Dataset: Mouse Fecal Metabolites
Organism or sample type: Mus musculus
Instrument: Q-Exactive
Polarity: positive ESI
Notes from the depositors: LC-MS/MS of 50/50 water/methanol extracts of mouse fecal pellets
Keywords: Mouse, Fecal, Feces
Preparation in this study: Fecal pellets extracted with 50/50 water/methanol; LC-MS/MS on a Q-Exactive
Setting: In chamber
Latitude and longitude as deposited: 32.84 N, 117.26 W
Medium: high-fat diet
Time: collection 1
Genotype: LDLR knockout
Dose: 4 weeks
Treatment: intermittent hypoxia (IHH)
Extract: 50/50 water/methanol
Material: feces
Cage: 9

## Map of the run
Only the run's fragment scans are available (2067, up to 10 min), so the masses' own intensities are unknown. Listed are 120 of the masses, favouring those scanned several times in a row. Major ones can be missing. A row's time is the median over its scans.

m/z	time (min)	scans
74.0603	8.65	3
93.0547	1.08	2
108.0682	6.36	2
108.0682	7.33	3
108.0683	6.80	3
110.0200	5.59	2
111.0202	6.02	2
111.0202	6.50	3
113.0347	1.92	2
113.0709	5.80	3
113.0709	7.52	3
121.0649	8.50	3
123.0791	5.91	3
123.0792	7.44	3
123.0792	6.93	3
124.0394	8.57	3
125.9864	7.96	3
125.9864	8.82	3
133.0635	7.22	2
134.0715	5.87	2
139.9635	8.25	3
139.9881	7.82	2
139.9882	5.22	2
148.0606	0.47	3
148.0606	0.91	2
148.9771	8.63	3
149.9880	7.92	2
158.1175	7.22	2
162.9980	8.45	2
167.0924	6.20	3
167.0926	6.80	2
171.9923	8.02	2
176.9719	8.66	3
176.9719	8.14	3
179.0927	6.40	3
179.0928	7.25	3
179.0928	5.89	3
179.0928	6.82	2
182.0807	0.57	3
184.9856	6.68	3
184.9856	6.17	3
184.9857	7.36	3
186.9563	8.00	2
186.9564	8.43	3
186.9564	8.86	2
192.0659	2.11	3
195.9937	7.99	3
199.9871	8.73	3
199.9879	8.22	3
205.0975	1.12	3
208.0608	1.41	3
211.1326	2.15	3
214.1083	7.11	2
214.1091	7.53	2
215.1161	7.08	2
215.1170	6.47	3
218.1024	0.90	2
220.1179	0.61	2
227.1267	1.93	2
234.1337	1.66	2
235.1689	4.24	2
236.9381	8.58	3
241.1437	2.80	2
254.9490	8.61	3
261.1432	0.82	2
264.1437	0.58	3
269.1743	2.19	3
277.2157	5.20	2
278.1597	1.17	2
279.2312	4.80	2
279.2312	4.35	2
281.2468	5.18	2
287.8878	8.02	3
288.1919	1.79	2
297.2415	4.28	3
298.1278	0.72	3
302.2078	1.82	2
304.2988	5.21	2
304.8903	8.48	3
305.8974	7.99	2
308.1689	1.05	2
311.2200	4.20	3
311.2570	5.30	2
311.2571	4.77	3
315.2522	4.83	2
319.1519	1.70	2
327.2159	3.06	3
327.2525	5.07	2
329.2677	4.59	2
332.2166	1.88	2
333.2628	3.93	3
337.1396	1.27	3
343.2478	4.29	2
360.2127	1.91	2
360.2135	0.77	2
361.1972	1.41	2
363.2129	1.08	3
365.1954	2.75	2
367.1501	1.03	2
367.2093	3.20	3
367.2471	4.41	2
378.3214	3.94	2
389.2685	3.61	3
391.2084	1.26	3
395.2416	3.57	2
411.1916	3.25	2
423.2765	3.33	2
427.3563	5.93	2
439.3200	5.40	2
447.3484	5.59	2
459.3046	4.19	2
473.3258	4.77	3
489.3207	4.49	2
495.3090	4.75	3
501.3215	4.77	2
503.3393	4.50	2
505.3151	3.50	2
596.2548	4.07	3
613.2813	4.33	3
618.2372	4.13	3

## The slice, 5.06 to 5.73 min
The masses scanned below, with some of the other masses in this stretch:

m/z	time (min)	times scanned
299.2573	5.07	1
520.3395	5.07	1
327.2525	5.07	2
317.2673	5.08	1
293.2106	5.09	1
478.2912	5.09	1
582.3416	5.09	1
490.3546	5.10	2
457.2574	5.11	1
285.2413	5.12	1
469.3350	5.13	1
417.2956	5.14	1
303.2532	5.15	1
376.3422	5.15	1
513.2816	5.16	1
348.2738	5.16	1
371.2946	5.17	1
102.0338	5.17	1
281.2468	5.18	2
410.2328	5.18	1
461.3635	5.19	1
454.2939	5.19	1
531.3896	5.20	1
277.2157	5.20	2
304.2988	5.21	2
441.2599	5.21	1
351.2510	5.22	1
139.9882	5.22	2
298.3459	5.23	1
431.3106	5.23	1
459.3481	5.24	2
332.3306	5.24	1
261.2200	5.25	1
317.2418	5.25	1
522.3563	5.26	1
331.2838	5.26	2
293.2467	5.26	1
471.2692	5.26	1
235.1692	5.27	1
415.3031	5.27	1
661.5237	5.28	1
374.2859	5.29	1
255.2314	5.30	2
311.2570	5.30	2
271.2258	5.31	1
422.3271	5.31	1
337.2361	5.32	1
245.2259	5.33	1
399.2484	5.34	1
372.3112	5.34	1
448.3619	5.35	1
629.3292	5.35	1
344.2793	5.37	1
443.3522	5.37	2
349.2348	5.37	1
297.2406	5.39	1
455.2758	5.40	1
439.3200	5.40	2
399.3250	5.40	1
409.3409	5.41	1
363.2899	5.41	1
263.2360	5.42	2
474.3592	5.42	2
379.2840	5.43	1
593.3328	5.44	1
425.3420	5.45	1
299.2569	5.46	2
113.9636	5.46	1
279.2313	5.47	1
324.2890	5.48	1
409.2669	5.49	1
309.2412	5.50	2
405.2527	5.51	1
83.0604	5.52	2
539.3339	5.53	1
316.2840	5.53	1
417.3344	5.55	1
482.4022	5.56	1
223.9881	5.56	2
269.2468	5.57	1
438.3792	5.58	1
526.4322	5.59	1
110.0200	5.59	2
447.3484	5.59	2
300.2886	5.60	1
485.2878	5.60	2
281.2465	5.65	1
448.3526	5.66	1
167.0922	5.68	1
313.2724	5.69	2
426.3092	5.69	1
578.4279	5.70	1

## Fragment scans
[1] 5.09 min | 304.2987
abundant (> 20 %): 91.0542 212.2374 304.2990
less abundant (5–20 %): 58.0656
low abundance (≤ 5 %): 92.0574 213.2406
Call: Benzododecinium, CCCCCCCCCCCC[N+](C)(C)Cc1ccccc1 or a close isomer (C21H38N, [M]+). Class: Benzene and substituted derivatives.
Peak assignments:
304.2990: precursor
212.2374: C14H30N+
91.0542: C7H7+
58.0656: C3H8N+

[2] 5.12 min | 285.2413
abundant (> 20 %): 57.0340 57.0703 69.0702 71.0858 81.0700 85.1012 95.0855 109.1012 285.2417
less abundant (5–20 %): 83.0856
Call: Ion formula C17H33O3+; adduct and structure open. Class: Glycerolipids.
Peak assignments:
285.2417: precursor
109.1012: C8H13+
95.0855: C7H11+
85.1012: C6H13+
83.0856: C6H11+
81.0700: C6H9+
71.0858: C5H11+
69.0702: C5H9+
57.0703: C4H9+
57.0340: C3H5O+

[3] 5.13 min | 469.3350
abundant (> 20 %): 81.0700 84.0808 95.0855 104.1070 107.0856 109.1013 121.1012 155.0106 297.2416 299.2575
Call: Fragments with one fitting formula: 121.1012 C9H13+, 109.1013 C8H13+, 107.0856 C8H11+, 104.1070 C5H14NO+, 95.0855 C7H11+, 84.0808 C5H10N+, 81.0700 C6H9+. No confident formula. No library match.

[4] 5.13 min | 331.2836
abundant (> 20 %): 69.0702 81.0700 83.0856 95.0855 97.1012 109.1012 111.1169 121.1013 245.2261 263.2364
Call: C19H39O4+; most likely C19H38O4 as [M+H]+. No structure assigned. Class: Fatty Acyls.
Candidates for C19H38O4 [M+H]+, with the chance of each:
methyl 9,18-dihydroxyoctadecanoate, COC(=O)CCCCCCCC(O)CCCCCCCCCO (0.18)
methyl 10,18-dihydroxyoctadecanoate, COC(=O)CCCCCCCCC(O)CCCCCCCCO (0.16)
methyl 9,10-dihydroxyoctadecanoate, CCCCCCCCC(O)C(O)CCCCCCCC(=O)OC (0.04)
something else (0.62)
Peak assignments:
263.2364: C18H31O+
245.2261: C18H29+
121.1013: C9H13+
111.1169: C8H15+
109.1012: C8H13+
97.1012: C7H13+
95.0855: C7H11+
83.0856: C6H11+
81.0700: C6H9+
69.0702: C5H9+

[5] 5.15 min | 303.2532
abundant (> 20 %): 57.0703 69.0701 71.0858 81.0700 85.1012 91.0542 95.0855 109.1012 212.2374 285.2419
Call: C17H35O4+; most likely C17H34O4 as [M+H]+. No structure assigned.
Peak assignments:
285.2419: C17H33O3+
109.1012: C8H13+
95.0855: C7H11+
91.0542: C7H7+
85.1012: C6H13+
81.0700: C6H9+
71.0858: C5H11+
69.0701: C5H9+
57.0703: C4H9+

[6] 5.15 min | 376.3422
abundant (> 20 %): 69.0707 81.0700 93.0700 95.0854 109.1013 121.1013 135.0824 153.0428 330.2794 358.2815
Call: Ion formula probably C21H46NO4+. This spectrum alone may not be enough to confirm it.
Peak assignments:
121.1013: C9H13+
109.1013: C8H13+
95.0854: C7H11+
93.0700: C7H9+
81.0700: C6H9+
69.0707: C5H9+

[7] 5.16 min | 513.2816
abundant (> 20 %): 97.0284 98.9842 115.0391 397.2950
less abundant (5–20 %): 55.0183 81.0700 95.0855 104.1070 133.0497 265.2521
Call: Fragments with one fitting formula: 115.0391 C5H7O3+, 104.1070 C5H14NO+, 95.0855 C7H11+, 81.0700 C6H9+, 55.0183 C3H3O+. No confident formula. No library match.

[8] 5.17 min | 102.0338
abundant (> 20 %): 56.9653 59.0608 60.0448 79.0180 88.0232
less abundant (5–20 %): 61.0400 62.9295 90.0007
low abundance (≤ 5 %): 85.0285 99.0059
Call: No confident formula. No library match.

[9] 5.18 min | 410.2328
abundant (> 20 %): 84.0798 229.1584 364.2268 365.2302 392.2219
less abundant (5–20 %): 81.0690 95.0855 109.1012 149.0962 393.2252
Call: Ion formula probably C25H32NO4+.
Peak assignments:
392.2219: C25H30NO3+
364.2268: C24H30NO2+
229.1584: C16H21O+
149.0962: C10H13O+
109.1012: C8H13+
95.0855: C7H11+
84.0798: C5H10N+
81.0690: C6H9+

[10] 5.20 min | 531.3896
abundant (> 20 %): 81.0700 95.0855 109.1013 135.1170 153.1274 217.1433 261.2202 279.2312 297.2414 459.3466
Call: C29H55O8+; most likely C29H54O8 as [M+H]+. No structure assigned.
Peak assignments:
459.3466: C29H47O4+
297.2414: C18H33O3+
279.2312: C18H31O2+
261.2202: C18H29O+
217.1433: C11H21O4+
153.1274: C10H17O+
135.1170: C10H15+
109.1013: C8H13+
95.0855: C7H11+
81.0700: C6H9+

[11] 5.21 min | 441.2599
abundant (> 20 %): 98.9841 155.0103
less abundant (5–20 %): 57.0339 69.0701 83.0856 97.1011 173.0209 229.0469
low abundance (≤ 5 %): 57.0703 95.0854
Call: Tentatively the lipid LPG O-14:1 (C20H41O8P, [M+H]+).
Peak assignments:
229.0469: C6H14O7P+
173.0209: C3H10O6P+
155.0103: C3H8O5P+
98.9841: H4O4P+
97.1011: C7H13+
95.0854: C7H11+
83.0856: C6H11+
69.0701: C5H9+
57.0703: C4H9+
57.0339: C3H5O+

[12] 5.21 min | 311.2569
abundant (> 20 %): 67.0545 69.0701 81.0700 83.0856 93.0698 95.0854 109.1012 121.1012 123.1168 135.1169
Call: Ion formula C19H35O3+; adduct and structure open. This scan alone may not settle the call.
Peak assignments:
135.1169: C10H15+
123.1168: C9H15+
121.1012: C9H13+
109.1012: C8H13+
95.0854: C7H11+
93.0698: C7H9+
83.0856: C6H11+
81.0700: C6H9+
69.0701: C5H9+
67.0545: C5H7+

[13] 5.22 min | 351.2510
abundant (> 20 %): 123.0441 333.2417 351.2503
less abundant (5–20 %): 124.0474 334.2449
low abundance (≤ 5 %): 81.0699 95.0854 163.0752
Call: Neutral losses: H2O to 333.2417. Ranked ion formulas (unconfirmed): C21H35O4+, score 0.76; C19H36NaO4+, score 0.11. Assuming C21H35O4+: peaks explained: 333.2417 C21H33O3+, 163.0752 C10H11O2+, 123.0441 C7H7O2+, 95.0854 C7H11+, 81.0699 C6H9+. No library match.

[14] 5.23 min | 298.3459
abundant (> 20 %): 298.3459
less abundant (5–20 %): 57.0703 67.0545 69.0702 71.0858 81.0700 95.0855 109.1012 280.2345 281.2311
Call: Ion formula C20H44N+; adduct and structure open. This scan alone may not settle the call.

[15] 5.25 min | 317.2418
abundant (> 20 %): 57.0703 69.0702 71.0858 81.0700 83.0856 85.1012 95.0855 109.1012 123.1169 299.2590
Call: Fragments with one fitting formula: 123.1169 C9H15+, 109.1012 C8H13+, 95.0855 C7H11+, 85.1012 C6H13+, 83.0856 C6H11+, 81.0700 C6H9+, 71.0858 C5H11+, 69.0702 C5H9+, 57.0703 C4H9+. Ranked ion formulas (unconfirmed): C16H33N2O4+, score 0.19. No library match.

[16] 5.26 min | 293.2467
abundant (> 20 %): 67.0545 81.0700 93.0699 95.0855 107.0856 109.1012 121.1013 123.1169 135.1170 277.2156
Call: Tentatively the lipid FA 18:3 methyl ester (C19H32O2, [M+H]+).
Peak assignments:
277.2156: C18H29O2+
135.1170: C10H15+
123.1169: C9H15+
121.1013: C9H13+
109.1012: C8H13+
107.0856: C8H11+
95.0855: C7H11+
93.0699: C7H9+
81.0700: C6H9+
67.0545: C5H7+

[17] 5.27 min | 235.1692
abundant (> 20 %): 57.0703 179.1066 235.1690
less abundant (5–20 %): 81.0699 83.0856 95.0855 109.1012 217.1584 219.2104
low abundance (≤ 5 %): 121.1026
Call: C15H23O2+; most likely C15H22O2 as [M+H]+. No structure assigned. This scan alone may not settle the call.
Candidates for C15H22O2 [M+H]+, with the chance of each:
3,5-Di-tert-butylsalicylaldehyde, CC(C)(C)c1cc(C=O)c(O)c(C(C)(C)C)c1 (0.41)
3,5-Ditert-butyl-4-hydroxybenzaldehyde, CC(C)(C)c1cc(C=O)cc(C(C)(C)C)c1O (0.24)
3,5-Di-tert-butylbenzoic acid, CC(C)(C)c1cc(C(=O)O)cc(C(C)(C)C)c1 (0.10)
something else (0.25)
Peak assignments:
235.1690: precursor
217.1584: C15H21O+
179.1066: C11H15O2+
109.1012: C8H13+
95.0855: C7H11+
83.0856: C6H11+
81.0699: C6H9+
57.0703: C4H9+

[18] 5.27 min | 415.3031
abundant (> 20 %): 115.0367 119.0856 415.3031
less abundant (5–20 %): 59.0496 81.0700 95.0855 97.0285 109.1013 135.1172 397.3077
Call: Fragments with one fitting formula: 135.1172 C10H15+, 119.0856 C9H11+, 109.1013 C8H13+, 95.0855 C7H11+, 81.0700 C6H9+, 59.0496 C3H7O+. No confident formula. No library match.

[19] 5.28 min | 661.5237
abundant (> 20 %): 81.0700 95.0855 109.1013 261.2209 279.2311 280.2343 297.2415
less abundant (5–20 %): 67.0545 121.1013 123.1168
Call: Ranked ion formulas (unconfirmed): C37H73O9+, score 0.55. Top candidate: [M+H]+ of C37H72O9. Assuming C37H73O9+: assigned product ions: 297.2415 C18H33O3+, 279.2311 C18H31O2+, 261.2209 C18H29O+, 123.1168 C9H15+, 121.1013 C9H13+, 109.1013 C8H13+, 95.0855 C7H11+, 81.0700 C6H9+, 67.0545 C5H7+. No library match.

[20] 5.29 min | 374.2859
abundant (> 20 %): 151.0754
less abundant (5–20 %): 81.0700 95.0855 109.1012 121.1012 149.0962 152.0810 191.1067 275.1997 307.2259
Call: Ion formula probably C18H41NNaO5+. This ion alone may not settle the call.

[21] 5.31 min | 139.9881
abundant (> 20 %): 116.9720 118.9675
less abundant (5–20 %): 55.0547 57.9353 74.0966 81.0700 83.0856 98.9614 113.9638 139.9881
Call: Reads as inorganic or metal-containing ion.

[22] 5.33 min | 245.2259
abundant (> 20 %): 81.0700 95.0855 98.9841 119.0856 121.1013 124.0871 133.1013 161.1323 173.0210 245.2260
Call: Ion formula C18H29+; adduct and structure open.
Peak assignments:
245.2260: precursor
161.1323: C12H17+
133.1013: C10H13+
121.1013: C9H13+
119.0856: C9H11+
95.0855: C7H11+
81.0700: C6H9+

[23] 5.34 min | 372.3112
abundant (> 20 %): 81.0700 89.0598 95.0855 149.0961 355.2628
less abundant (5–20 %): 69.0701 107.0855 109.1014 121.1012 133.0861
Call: C21H42NO4+; most likely C21H38O4 as [M+NH4]+. No structure assigned.
Candidates for C21H38O4 [M+NH4]+, with the chance of each:
Rioprostil, CCCCC(C)(O)CC=CC1C(O)CC(=O)C1CCCCCCCO (0.11)
methyl (Z)-11-acetyloxyoctadec-9-enoate, CCCCCCCC(C=CCCCCCCCC(=O)OC)OC(C)=O (0.04)
something else (0.85)
Peak assignments:
149.0961: C10H13O+
121.1012: C9H13+
109.1014: C8H13+
107.0855: C8H11+
95.0855: C7H11+
81.0700: C6H9+
69.0701: C5H9+

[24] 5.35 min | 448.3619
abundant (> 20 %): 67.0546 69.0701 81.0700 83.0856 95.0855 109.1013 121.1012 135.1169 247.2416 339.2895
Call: Ion formula probably C24H50NO6+.
Peak assignments:
339.2895: C21H39O3+
135.1169: C10H15+
121.1012: C9H13+
109.1013: C8H13+
95.0855: C7H11+
83.0856: C6H11+
81.0700: C6H9+
69.0701: C5H9+
67.0546: C5H7+

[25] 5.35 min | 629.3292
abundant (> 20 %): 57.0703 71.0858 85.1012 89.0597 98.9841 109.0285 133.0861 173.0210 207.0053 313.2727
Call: Fragments with one fitting formula: 89.0597 C4H9O2+, 85.1012 C6H13+, 71.0858 C5H11+, 57.0703 C4H9+. Ranked ion formulas (unconfirmed): C28H54O13P+, score 0.26. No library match.

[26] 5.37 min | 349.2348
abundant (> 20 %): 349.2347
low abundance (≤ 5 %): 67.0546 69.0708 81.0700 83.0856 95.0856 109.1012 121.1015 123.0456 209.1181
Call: C19H34NaO4+; most likely C19H34O4 as [M+Na]+. No structure assigned.
Peak assignments:
349.2347: precursor
209.1181: C12H17O3+
121.1015: C9H13+
109.1012: C8H13+
95.0856: C7H11+
83.0856: C6H11+
81.0700: C6H9+
69.0708: C5H9+
67.0546: C5H7+

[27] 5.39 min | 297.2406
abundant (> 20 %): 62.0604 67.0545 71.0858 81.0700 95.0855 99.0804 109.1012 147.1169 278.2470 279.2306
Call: Ion formula probably C18H33O3+.
Peak assignments:
279.2306: C18H31O2+
147.1169: C11H15+
109.1012: C8H13+
99.0804: C6H11O+
95.0855: C7H11+
81.0700: C6H9+
71.0858: C5H11+
67.0545: C5H7+

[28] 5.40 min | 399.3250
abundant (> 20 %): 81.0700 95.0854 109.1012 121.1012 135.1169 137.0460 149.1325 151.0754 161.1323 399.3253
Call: Ion formula probably C27H43O2+. This scan alone may not settle the call.
Peak assignments:
399.3253: precursor
161.1323: C12H17+
151.0754: C9H11O2+
149.1325: C11H17+
135.1169: C10H15+
121.1012: C9H13+
109.1012: C8H13+
95.0854: C7H11+
81.0700: C6H9+

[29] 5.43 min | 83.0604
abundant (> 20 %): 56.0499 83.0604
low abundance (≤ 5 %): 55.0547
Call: C4H7N2+; most likely C4H6N2 as [M+H]+. No structure assigned.
Candidates for C4H6N2 [M+H]+, with the chance of each:
Fomepizole, Cc1cn[nH]c1 (0.29)
4-methylimidazole, Cc1cnc[nH]1 (0.08)
1-Methylimidazole, Cn1ccnc1 (0.08)
2-Methylimidazole, Cc1ncc[nH]1 (0.04)
something else (0.51)
Peak assignments:
83.0604: precursor
56.0499: C3H6N+

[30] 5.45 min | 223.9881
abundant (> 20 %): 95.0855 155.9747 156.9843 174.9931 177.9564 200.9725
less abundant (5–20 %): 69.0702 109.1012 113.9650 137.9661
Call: Reads as inorganic or metal-containing ion.

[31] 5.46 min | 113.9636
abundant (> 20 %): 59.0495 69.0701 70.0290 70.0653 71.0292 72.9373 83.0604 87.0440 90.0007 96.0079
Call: Probably not a sample metabolite as such: iron adduct ion, FeC2H4NO+. This scan alone may not settle the call.

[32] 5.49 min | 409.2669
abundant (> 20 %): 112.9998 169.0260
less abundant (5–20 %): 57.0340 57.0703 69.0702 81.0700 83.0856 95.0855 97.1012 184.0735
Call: C20H42O6P+; most likely C20H41O6P as [M+H]+. No structure assigned.
Candidates for C20H41O6P [M+H]+, with the chance of each:
CCCCCCCCCCCCCCCC1OCC(COP(=O)(O)OC)O1 (in silico) (0.19)
something else (0.81)
Peak assignments:
169.0260: C4H10O5P+
112.9998: CH6O4P+
97.1012: C7H13+
95.0855: C7H11+
83.0856: C6H11+
81.0700: C6H9+
69.0702: C5H9+
57.0703: C4H9+
57.0340: C3H5O+

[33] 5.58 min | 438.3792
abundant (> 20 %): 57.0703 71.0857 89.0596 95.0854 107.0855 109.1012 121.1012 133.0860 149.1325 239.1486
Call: C23H52NO6+; most likely C23H48O6 as [M+NH4]+. No structure assigned. Class: Organooxygen compounds. This scan alone may not settle the call.
Candidates for C23H48O6 [M+NH4]+, with the chance of each:
2-[2-[2-[2-(2-tridecoxyethoxy)ethoxy]ethoxy]ethoxy]ethanol, CCCCCCCCCCCCCOCCOCCOCCOCCOCCO (0.29)
something else (0.71)
Peak assignments:
239.1486: C10H23O6+
149.1325: C11H17+
121.1012: C9H13+
109.1012: C8H13+
107.0855: C8H11+
95.0854: C7H11+
71.0857: C5H11+
57.0703: C4H9+

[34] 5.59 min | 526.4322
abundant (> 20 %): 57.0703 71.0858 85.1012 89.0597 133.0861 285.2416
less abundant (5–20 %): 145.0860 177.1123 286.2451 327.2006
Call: Ion formula probably C27H60NO8+.
Candidates for C27H56O8 [M+NH4]+, with the chance of each:
CCCCCCCCCCCCCOCCOCCOCCOCCOCCOCCOCCO (0.15)
something else (0.85)
Peak assignments:
327.2006: C14H31O8+
285.2416: C17H33O3+
145.0860: C7H13O3+
85.1012: C6H13+
71.0858: C5H11+
57.0703: C4H9+

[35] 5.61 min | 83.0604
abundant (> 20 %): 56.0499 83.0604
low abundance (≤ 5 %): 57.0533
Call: C4H7N2+; most likely C4H6N2 as [M+H]+. No structure assigned.
Candidates for C4H6N2 [M+H]+, with the chance of each:
Fomepizole, Cc1cn[nH]c1 (0.39)
4-methylimidazole, Cc1cnc[nH]1 (0.09)
something else (0.52)
Peak assignments:
83.0604: precursor
56.0499: C3H6N+

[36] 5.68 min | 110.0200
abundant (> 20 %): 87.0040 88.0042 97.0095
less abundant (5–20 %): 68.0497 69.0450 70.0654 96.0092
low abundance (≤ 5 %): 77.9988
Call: Reads as inorganic or metal-containing ion. This scan alone may not settle the call.

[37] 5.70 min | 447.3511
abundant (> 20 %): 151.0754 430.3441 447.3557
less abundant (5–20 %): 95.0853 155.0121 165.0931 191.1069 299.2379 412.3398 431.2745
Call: Fragments with one fitting formula: 95.0853 C7H11+. Ranked ion formulas (unconfirmed): C25H51O4S+, score 0.22. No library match.

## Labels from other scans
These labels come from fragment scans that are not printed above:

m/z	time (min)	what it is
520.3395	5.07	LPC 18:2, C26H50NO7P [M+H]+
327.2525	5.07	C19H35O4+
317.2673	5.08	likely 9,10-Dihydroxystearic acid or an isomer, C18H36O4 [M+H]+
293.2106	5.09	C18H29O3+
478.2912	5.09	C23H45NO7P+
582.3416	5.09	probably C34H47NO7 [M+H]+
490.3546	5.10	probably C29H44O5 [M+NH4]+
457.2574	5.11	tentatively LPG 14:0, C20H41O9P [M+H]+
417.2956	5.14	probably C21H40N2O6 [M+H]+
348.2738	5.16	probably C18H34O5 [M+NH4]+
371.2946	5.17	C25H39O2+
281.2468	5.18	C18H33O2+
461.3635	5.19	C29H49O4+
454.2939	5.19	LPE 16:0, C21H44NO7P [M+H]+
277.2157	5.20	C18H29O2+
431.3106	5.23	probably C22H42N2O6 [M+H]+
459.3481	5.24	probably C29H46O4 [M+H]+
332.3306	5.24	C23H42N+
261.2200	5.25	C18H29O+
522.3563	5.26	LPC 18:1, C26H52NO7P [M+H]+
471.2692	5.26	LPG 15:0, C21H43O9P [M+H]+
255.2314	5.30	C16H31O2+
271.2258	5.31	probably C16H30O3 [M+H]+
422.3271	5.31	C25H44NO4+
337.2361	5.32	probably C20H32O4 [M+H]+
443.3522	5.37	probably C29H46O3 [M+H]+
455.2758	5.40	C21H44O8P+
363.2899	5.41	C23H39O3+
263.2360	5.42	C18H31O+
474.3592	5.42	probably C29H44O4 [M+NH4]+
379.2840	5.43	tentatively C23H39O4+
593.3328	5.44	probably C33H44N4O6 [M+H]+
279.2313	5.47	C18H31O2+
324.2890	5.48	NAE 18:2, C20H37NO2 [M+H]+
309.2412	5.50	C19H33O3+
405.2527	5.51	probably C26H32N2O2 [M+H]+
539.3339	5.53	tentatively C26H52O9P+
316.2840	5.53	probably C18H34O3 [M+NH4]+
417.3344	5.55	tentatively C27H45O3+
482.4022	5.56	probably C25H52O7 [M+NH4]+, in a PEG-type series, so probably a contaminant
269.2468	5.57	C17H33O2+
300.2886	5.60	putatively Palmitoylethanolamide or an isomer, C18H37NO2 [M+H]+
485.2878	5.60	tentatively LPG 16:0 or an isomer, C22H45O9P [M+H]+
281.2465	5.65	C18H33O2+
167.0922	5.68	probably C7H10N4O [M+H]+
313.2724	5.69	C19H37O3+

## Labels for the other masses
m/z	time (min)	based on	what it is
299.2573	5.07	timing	probably [M+H-H2O]+ of the molecule that gives 317.2673 (likely 9,10-Dihydroxystearic acid or an isomer)
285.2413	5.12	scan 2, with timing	probably [M+H-H2O]+ of the molecule that gives 303.2532 (C17H34O4)
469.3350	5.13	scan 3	unassigned
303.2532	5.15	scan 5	probably C17H34O4 [M+H]+
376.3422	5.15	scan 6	tentatively C21H46NO4+
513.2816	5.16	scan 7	unassigned
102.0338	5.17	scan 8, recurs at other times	unassigned (perhaps background, or a peak's tail)
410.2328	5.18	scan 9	tentatively C25H32NO4+
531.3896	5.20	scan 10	probably C29H54O8 [M+H]+
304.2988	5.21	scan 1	Benzododecinium or an isomer, C21H38N [M]+, usually a lab contaminant
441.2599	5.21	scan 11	tentatively LPG O-14:1, C20H41O8P [M+H]+
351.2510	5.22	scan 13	unassigned
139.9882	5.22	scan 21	probably an inorganic or metal-containing ion
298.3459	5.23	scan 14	probably C20H44N+
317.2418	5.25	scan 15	unassigned
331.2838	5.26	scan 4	probably C19H38O4 [M+H]+
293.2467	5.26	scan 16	tentatively FA 18:3 methyl ester, C19H32O2 [M+H]+
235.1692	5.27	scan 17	probably C15H22O2 [M+H]+
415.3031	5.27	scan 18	unassigned
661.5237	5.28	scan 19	unassigned
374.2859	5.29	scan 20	tentatively C18H41NNaO5+
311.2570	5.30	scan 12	probably C19H35O3+
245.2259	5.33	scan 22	C18H29+
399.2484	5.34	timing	probably [M+2Na-H]+ of the molecule that gives 372.3112 (C21H38O4)
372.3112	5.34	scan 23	probably C21H38O4 [M+NH4]+
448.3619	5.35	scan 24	tentatively C24H50NO6+
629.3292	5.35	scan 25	unassigned
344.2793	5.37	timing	probably [M+NH4]+ of the molecule that gives 349.2348 (C19H34O4)
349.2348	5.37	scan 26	probably C19H34O4 [M+Na]+
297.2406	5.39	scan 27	tentatively C18H33O3+
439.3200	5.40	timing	probably [M+H-H2O]+ of the molecule that gives 474.3592 (C29H44O4)
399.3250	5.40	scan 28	tentatively C27H43O2+
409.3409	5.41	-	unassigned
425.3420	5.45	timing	probably [M+H-H2O]+ of the molecule that gives 443.3522 (C29H46O3)
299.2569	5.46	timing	probably [M+H]+ of the molecule that gives 316.2840 (C18H34O3)
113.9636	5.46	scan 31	probably an iron adduct ion
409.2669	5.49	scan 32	probably C20H41O6P [M+H]+
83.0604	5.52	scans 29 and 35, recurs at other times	probably C4H6N2 [M+H]+ (perhaps background, or a peak's tail)
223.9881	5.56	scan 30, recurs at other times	probably an inorganic or metal-containing ion (perhaps background, or a peak's tail)
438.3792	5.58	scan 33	probably C23H48O6 [M+NH4]+, in a PEG-type series, so probably a contaminant
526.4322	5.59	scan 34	tentatively C27H60NO8+, in a PEG-type series, so probably a contaminant
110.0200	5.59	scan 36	probably an inorganic or metal-containing ion
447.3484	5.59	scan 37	unassigned
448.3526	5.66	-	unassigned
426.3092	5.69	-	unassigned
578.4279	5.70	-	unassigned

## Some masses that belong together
- At 5.08 min, 2 masses probably come from one molecule, likely 9,10-Dihydroxystearic acid or an isomer (C18H36O4): 317.2673 [M+H]+ and 299.2573 [M+H-H2O]+.
- At 5.15 min, 2 masses probably come from one molecule, C17H34O4: 303.2532 [M+H]+ and 285.2413 [M+H-H2O]+.
- At 5.34 min, 2 masses probably come from one molecule, C21H38O4: 372.3112 [M+NH4]+ and 399.2484 [M+2Na-H]+.
- At 5.37 min, 2 masses probably come from one molecule, C29H46O3: 443.3522 [M+H]+ and 425.3420 [M+H-H2O]+.
- At 5.37 min, 2 masses probably come from one molecule, C19H34O4: 349.2348 [M+Na]+ and 344.2793 [M+NH4]+.
- At 5.42 min, 2 masses probably come from one molecule, C29H44O4: 474.3592 [M+NH4]+ and 439.3200 [M+H-H2O]+.
- At 5.53 min, 2 masses probably come from one molecule, C18H34O3: 316.2840 [M+NH4]+ and 299.2569 [M+H]+.